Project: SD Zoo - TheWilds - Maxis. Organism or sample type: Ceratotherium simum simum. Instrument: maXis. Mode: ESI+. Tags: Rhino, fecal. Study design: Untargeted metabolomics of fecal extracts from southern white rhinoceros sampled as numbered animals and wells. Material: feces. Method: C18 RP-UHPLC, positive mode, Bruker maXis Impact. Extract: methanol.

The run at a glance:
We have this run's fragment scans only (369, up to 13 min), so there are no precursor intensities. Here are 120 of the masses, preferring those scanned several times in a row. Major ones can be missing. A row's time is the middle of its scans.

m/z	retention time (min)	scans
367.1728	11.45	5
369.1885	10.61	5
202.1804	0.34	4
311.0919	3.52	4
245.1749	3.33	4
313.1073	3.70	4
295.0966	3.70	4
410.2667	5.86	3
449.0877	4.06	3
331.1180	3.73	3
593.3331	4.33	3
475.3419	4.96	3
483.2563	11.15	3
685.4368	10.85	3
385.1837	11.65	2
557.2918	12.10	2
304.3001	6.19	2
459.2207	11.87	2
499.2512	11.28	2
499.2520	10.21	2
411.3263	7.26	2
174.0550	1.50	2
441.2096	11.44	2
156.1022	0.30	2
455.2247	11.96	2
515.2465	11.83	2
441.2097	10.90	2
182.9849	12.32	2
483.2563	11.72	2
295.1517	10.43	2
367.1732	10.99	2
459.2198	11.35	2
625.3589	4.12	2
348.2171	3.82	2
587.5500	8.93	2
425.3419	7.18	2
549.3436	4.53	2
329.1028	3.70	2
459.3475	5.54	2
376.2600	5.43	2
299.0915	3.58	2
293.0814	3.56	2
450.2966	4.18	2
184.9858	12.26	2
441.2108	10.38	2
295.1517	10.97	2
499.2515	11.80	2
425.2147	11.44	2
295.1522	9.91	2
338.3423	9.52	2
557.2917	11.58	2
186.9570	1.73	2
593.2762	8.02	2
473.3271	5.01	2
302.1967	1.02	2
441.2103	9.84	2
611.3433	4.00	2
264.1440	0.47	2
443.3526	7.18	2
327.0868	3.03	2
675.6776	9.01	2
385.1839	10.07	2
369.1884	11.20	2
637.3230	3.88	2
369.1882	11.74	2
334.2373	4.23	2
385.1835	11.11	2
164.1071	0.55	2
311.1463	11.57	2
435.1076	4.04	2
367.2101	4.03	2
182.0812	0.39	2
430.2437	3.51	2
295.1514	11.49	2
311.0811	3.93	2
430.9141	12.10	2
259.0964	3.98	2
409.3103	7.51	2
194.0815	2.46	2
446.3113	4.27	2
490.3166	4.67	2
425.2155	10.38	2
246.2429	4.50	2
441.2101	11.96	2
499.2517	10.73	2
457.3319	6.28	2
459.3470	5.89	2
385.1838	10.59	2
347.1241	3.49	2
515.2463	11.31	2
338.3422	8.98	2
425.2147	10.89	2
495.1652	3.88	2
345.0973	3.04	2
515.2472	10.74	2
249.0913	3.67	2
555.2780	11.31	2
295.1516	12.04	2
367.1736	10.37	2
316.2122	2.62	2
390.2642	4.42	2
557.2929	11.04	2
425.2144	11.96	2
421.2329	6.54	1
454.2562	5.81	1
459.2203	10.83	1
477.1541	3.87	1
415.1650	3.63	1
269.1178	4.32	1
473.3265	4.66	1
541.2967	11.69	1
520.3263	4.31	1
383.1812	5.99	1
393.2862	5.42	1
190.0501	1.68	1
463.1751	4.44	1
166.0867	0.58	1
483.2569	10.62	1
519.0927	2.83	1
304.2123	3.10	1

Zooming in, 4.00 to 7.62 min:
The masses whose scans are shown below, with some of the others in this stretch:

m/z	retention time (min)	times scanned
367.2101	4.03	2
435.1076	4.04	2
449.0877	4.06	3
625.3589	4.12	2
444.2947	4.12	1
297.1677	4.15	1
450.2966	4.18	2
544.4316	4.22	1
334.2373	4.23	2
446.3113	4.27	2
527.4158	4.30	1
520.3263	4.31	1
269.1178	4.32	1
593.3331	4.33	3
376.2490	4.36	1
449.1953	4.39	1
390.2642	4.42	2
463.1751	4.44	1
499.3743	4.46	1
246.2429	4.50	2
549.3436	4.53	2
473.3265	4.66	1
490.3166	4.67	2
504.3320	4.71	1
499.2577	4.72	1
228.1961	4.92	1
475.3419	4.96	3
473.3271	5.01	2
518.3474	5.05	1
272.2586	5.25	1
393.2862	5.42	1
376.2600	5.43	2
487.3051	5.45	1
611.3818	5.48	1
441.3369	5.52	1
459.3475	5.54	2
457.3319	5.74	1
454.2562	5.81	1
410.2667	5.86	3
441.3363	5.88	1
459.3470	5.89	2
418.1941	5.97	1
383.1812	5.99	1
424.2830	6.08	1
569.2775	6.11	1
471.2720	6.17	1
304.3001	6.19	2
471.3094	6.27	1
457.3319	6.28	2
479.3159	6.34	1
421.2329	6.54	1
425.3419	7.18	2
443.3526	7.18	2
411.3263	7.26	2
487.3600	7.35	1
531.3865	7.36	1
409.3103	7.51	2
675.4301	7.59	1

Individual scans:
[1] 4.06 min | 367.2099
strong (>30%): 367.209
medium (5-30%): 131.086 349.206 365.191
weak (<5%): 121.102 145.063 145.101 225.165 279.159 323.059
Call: Ion formula probably C18H32NaO6+. A better scan would help confirm this.

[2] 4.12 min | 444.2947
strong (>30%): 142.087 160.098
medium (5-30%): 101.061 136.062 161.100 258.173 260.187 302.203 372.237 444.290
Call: Fragments with one fitting formula: 160.098 C7H14NO3+, 142.087 C7H12NO2+, 136.062 C5H6N5+. Possible markers: 136.062 (protonated adenine).

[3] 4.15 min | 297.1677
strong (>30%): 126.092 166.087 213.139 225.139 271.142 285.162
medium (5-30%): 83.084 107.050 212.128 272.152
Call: Reads as calcium adduct ion (CaC14H29N2S+). (p = 0.53)

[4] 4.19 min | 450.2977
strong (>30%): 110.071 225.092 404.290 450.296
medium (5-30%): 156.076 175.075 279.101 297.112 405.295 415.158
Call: Ion formula probably C24H40N3O5+. A better scan would help confirm this. (p = 0.87).
Assigned peaks:
  110.071 C5H8N3+
  156.076 C6H10N3O2+
  175.075 C11H11O2+
  225.092 C15H13O2+
  450.296 precursor

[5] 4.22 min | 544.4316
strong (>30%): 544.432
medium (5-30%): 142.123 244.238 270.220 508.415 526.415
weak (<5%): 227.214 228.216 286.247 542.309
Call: Fragments with one fitting formula: 142.123 C8H16NO+.

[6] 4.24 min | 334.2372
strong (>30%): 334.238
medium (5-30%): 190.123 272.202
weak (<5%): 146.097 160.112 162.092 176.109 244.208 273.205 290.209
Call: Ion C20H32NO3+, likely [M+H]+ of C20H31NO3; structure open. A better scan would help confirm this. (p = 0.75).
Assigned peaks:
  146.097 C10H12N+
  160.112 C11H14N+
  162.092 C10H12NO+
  190.123 C12H16NO+
  272.202 C18H26NO+ (C2H6O2 lost)
  334.238 precursor
Ranked candidates for C20H28O3 [M+NH4]+:
  Gestronol, CC(=O)C1(O)CCC2C3CCC4=CC(=O)CCC4C3CCC21C (7%)
  Nandrolone acetate, CC(=O)OC1CCC2C3CCC4=CC(=O)CCC4C3CCC12C (4%)
  none of these (89%)

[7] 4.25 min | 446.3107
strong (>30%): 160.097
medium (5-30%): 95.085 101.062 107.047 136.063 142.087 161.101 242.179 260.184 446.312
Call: Fragments with one fitting formula: 160.097 C7H14NO3+, 142.087 C7H12NO2+, 95.085 C7H11+.

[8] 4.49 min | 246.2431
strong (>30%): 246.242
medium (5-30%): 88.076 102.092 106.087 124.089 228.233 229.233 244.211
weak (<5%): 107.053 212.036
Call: Ion C14H32NO2+, likely [M+H]+ of C14H31NO2; structure open. A better scan would help confirm this. (p = 0.81).
Assigned peaks:
  88.076 C4H10NO+
  102.092 C5H12NO+
  106.087 C4H12NO2+
  228.233 C14H30NO+ (H2O lost)
  246.242 precursor
Ranked candidates for C14H28O2 [M+NH4]+:
  Myristic acid, CCCCCCCCCCCCCC(=O)O (16%)
  none of these (84%)

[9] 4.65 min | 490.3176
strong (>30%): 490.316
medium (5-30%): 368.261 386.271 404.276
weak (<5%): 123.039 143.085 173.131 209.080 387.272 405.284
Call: Ion formula probably C28H44NO6+. A better scan would help confirm this.

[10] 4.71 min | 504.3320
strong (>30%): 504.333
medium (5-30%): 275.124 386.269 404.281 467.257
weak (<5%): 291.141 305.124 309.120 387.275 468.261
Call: Ion formula probably C29H46NO6+. A better scan would help confirm this.

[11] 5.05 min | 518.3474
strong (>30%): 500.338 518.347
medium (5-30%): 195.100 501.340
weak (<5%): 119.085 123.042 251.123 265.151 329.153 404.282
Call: Ion formula probably C30H48NO6+. (p = 0.55).
Assigned peaks:
  119.085 C9H11+
  500.338 C30H46NO5+ (H2O lost)
  518.347 precursor

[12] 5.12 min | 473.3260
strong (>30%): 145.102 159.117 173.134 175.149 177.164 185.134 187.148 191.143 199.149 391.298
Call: Ion C29H45O5+, likely [M+H]+ of C29H44O5; structure open. (p = 0.82).
Assigned peaks:
  145.102 C11H13+
  159.117 C12H15+
  173.134 C13H17+
  175.149 C13H19+
  177.164 C13H21+
  185.134 C14H17+
  187.148 C14H19+
  191.143 C13H19O+
  199.149 C15H19+

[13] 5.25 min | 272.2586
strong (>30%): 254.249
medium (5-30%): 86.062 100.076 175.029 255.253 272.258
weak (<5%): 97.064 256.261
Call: Ion C16H34NO2+, likely [M+H]+ of C16H33NO2; structure open. (p = 0.81).
Assigned peaks:
  97.064 C6H9O+
  100.076 C5H10NO+
  254.249 C16H32NO+ (H2O lost)
  272.258 precursor
Ranked candidates for C16H33NO2 [M+H]+:
  CCCCCCCCCCCCN1CCOC(O)C1 (in silico) (11%)
  none of these (89%)

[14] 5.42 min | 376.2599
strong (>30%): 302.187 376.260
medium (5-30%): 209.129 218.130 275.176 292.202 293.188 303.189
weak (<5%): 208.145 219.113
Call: Likely CC(C)(C)C(=O)Nc1cc(NC(=O)C(C)(C)C)cc(NC(=O)C(C)(C)C)c1 (C21H33N3O3, [M+H]+). (p = 0.71).
Assigned peaks:
  208.145 C11H18N3O+
  209.129 C11H17N2O2+
  218.130 C12H16N3O+
  219.113 C12H15N2O2+
  275.176 C16H23N2O2+ from *c1cc(NC(=O)C(C)(C)C)cc(NC(=O)C(C)(C)C)c1
  292.202 C16H26N3O2+ from *Nc1cc(NC(=O)C(C)(C)C)cc(NC(=O)C(C)(C)C)c1
  302.187 C17H24N3O2+ (C4H10O lost)
  376.260 precursor
Ranked candidates for C21H33N3O3 [M+H]+:
  CC(C)(C)C(=O)Nc1cc(NC(=O)C(C)(C)C)cc(NC(=O)C(C)(C)C)c1 (71%)
  none of these (29%)

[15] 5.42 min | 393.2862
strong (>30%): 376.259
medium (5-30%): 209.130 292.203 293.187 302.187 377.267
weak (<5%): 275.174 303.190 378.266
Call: Elutes with scan 14, and the two masses fit one molecule, C21H33N3O3, as [M+H]+ there and [M+NH4]+ here. [M+NH4]+ of C21H33N3O3; best candidate, uncertain: CC(C)(C)C(=O)Nc1cc(NC(=O)C(C)(C)C)cc(NC(=O)C(C)(C)C)c1. (p = 0.67). Class: Benzene and substituted derivatives.
Assigned peaks:
  209.130 C11H17N2O2+
  292.203 C16H26N3O2+
  293.187 C16H25N2O3+
  376.259 C21H34N3O3+ (NH3 lost)
Ranked candidates for C21H33N3O3 [M+NH4]+:
  CC(C)(C)C(=O)Nc1cc(NC(=O)C(C)(C)C)cc(NC(=O)C(C)(C)C)c1 (67%)
  N-[3,5-bis(2-methylbutanoylamino)phenyl]-2-methylbutanamide, CCC(C)C(=O)Nc1cc(NC(=O)C(C)CC)cc(NC(=O)C(C)CC)c1 (5%)
  none of these (28%)

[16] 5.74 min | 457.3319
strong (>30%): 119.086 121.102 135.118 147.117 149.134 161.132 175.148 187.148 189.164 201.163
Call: Ion C29H45O4+, likely [M+H]+ of C29H44O4; structure open. (p = 0.81).
Assigned peaks:
  119.086 C9H11+
  121.102 C9H13+
  135.118 C10H15+
  147.117 C11H15+
  149.134 C11H17+
  161.132 C12H17+
  175.148 C13H19+
  187.148 C14H19+
  189.164 C14H21+
  201.163 C15H21+
Ranked candidates for C29H44O4 [M+H]+:
  30-Norhederagenin, C=C1CCC2(C(=O)O)CCC3(C)C(=CCC4C5(C)CCC(O)C(C)(CO)C5CCC43C)C2C1 (18%)
  CC1CCCC2(C(=O)O)CCC3(C)C(=CCC4C5(C)CC(O)C(=O)C(C)(C)C5CCC43C)C12 (4%)
  none of these (78%)

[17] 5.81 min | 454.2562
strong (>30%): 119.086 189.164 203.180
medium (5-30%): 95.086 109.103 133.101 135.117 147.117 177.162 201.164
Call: Ion C20H41NO8P+, likely [M+H]+ of C20H40NO8P; structure open. (p = 0.79).
Assigned peaks:
  95.086 C7H11+
  119.086 C9H11+
  133.101 C10H13+
  135.117 C10H15+
  147.117 C11H15+
  189.164 C14H21+
  201.164 C15H21+
  203.180 C15H23+

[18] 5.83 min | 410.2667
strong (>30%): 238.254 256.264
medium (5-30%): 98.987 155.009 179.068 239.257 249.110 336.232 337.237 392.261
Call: Ion C19H41NO6P+, likely [M+H]+ of C19H40NO6P; structure open. (p = 0.77).
Assigned peaks:
  238.254 C16H32N+
  256.264 C16H34NO+

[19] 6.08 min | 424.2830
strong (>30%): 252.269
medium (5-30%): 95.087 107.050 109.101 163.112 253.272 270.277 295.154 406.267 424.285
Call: Ion C20H43NO6P+, likely [M+H]+ of C20H42NO6P; structure open. (p = 0.83).
Assigned peaks:
  95.087 C7H11+
  107.050 C7H7O+
  109.101 C8H13+
  163.112 C11H15O+
  252.269 C17H34N+
  424.285 precursor

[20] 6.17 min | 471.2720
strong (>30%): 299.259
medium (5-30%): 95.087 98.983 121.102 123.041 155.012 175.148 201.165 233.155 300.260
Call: Tentatively the lipid LPG 15:0 (C21H43O9P, [M+H]+). A better scan would help confirm this. (p = 0.69).
Assigned peaks:
  121.102 C9H13+
  155.012 C3H8O5P+
  175.148 C13H19+
  233.155 C15H21O2+
  299.259 C18H35O3+

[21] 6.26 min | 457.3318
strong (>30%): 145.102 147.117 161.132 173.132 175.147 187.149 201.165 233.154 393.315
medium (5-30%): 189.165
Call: Ion C29H45O4+, likely [M+H]+ of C29H44O4; structure open. (p = 0.85).
Assigned peaks:
  145.102 C11H13+
  147.117 C11H15+
  161.132 C12H17+
  173.132 C13H17+
  187.149 C14H19+
  189.165 C14H21+
  201.165 C15H21+
  233.154 C15H21O2+
  393.315 C28H41O+ (CH2O2 + H2O lost)
Ranked candidates for C29H44O4 [M+H]+:
  30-Norhederagenin, C=C1CCC2(C(=O)O)CCC3(C)C(=CCC4C5(C)CCC(O)C(C)(CO)C5CCC43C)C2C1 (19%)
  CC1CCCC2(C(=O)O)CCC3(C)C(=CCC4C5(C)CC(O)C(=O)C(C)(C)C5CCC43C)C12 (4%)
  none of these (77%)

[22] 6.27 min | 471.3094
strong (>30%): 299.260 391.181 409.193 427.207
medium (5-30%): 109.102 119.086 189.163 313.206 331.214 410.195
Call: Fragments with one fitting formula: 119.086 C9H11+, 109.102 C8H13+.

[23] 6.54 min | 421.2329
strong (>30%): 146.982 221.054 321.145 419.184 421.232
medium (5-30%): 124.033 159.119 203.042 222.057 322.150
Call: [M+Na]+ of C18H39O7P; probably Tri(butoxyethyl)phosphate, CCCCOCCOP(=O)(OCCOCCCC)OCCOCCCC or a near isomer. A better scan would help confirm this. (p = 0.88).
Assigned peaks:
  146.982 C2H5NaO4P+
  321.145 C12H27NaO6P+
  421.232 precursor
Ranked candidates for C18H39O7P [M+Na]+:
  Tri(butoxyethyl)phosphate, CCCCOCCOP(=O)(OCCOCCCC)OCCOCCCC (43%)
  none of these (57%)

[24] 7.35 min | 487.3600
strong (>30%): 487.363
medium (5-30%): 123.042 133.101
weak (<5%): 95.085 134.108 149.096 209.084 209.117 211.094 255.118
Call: Fragments with one fitting formula: 133.101 C10H13+, 95.085 C7H11+.

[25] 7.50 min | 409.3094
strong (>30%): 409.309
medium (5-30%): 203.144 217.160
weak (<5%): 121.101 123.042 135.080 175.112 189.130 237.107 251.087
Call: Ion formula C28H41O2+; adduct and structure open. A better scan would help confirm this.

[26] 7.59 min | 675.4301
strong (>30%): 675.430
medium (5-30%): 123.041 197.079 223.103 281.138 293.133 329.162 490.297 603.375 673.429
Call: Ion C34H60N4NaO8+, likely [M+Na]+ of C34H60N4O8; structure open. A better scan would help confirm this. (p = 0.88).
Assigned peaks:
  281.138 C14H18N4NaO+
  490.297 C31H40NO4+
  675.430 precursor
Ranked candidates for C34H60N4O8 [M+Na]+:
  CC(C)CC1NC(=O)C(C(C)C)NC(=O)C(C(C)C)OC(=O)C(CC(C)C)N(C)C(=O)C(C(C)C)NC(=O)C(CC(C)C)OC1=O (5%)
  Sporidesmolide II, CCC(C)C1N=C(O)C(C(C)C)OC(=O)C(CC(C)C)N(C)C(=O)C(C(C)C)N=C(O)C(C(C)C)OC(=O)C(CC(C)C)N=C1O (4%)
  CC(C)CC1C(=O)OC(C(C)C)C(=O)NC(C(C)C)C(=O)N(C)C(CC(C)C)C(=O)OC(C(C)C)C(=O)NC(C(C)C)C(=O)N1C (in silico) (3%)
  none of these (88%)

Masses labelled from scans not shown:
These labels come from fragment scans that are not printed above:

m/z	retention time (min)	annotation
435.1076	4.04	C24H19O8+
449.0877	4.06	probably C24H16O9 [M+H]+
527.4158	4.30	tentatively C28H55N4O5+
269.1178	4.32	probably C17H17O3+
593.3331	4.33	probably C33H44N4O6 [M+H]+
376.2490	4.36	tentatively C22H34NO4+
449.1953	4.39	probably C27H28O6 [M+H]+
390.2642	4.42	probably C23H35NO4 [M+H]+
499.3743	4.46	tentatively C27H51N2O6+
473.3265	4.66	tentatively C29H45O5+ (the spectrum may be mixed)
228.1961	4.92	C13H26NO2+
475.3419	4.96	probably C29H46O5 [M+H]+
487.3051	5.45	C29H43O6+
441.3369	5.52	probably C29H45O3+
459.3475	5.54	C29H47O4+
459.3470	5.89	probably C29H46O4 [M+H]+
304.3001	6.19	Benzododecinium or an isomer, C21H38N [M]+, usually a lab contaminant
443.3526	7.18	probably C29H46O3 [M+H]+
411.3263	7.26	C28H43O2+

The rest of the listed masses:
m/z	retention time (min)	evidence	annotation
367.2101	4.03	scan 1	tentatively C18H32NaO6+
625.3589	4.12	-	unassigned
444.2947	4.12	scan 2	unassigned
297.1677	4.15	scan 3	probably a calcium adduct ion
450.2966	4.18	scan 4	tentatively C24H40N3O5+
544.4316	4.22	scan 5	unassigned
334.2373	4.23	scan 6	probably C20H31NO3 [M+H]+
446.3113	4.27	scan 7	unassigned
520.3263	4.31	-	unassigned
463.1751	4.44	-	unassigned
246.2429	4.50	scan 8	probably C14H31NO2 [M+H]+
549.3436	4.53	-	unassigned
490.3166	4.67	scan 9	tentatively C28H44NO6+
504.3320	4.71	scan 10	tentatively C29H46NO6+
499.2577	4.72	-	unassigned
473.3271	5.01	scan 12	probably C29H44O5 [M+H]+
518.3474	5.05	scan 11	tentatively C30H48NO6+
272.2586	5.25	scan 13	probably C16H33NO2 [M+H]+
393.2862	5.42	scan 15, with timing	probably [M+NH4]+ of the molecule that gives 376.2600 (C21H33N3O3), usually a lab contaminant
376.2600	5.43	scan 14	likely CC(C)(C)C(=O)Nc1cc(NC(=O)C(C)(C)C)cc(NC(=O)C(C)(C)C)c1, C21H33N3O3 [M+H]+, usually a lab contaminant
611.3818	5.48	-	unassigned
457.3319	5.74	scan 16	probably C29H44O4 [M+H]+
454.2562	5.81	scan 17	probably C20H40NO8P [M+H]+
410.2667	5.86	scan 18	probably C19H40NO6P [M+H]+
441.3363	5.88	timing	probably [M+H-H2O]+ of the molecule that gives 459.3470 (C29H46O4)
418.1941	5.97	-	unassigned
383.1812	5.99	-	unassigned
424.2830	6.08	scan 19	probably C20H42NO6P [M+H]+
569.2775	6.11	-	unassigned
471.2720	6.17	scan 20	tentatively LPG 15:0, C21H43O9P [M+H]+
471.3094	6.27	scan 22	unassigned
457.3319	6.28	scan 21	probably C29H44O4 [M+H]+
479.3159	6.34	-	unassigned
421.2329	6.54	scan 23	likely Tri(butoxyethyl)phosphate or an isomer, C18H39O7P [M+Na]+, usually a lab contaminant
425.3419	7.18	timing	probably [M+H-H2O]+ of the molecule that gives 443.3526 (C29H46O3)
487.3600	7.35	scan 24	unassigned
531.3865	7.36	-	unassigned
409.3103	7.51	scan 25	probably C28H41O2+
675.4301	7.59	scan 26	probably C34H60N4O8 [M+Na]+

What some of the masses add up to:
- At 5.43 min, 2 masses probably come from one molecule, likely CC(C)(C)C(=O)Nc1cc(NC(=O)C(C)(C)C)cc(NC(=O)C(C)(C)C)c1 (C21H33N3O3), usually a lab contaminant: 376.2600 [M+H]+ and 393.2862 [M+NH4]+.
- At 5.89 min, 2 masses probably come from one molecule, C29H46O4: 459.3470 [M+H]+ and 441.3363 [M+H-H2O]+.
- At 7.18 min, 2 masses probably come from one molecule, C29H46O3: 443.3526 [M+H]+ and 425.3419 [M+H-H2O]+.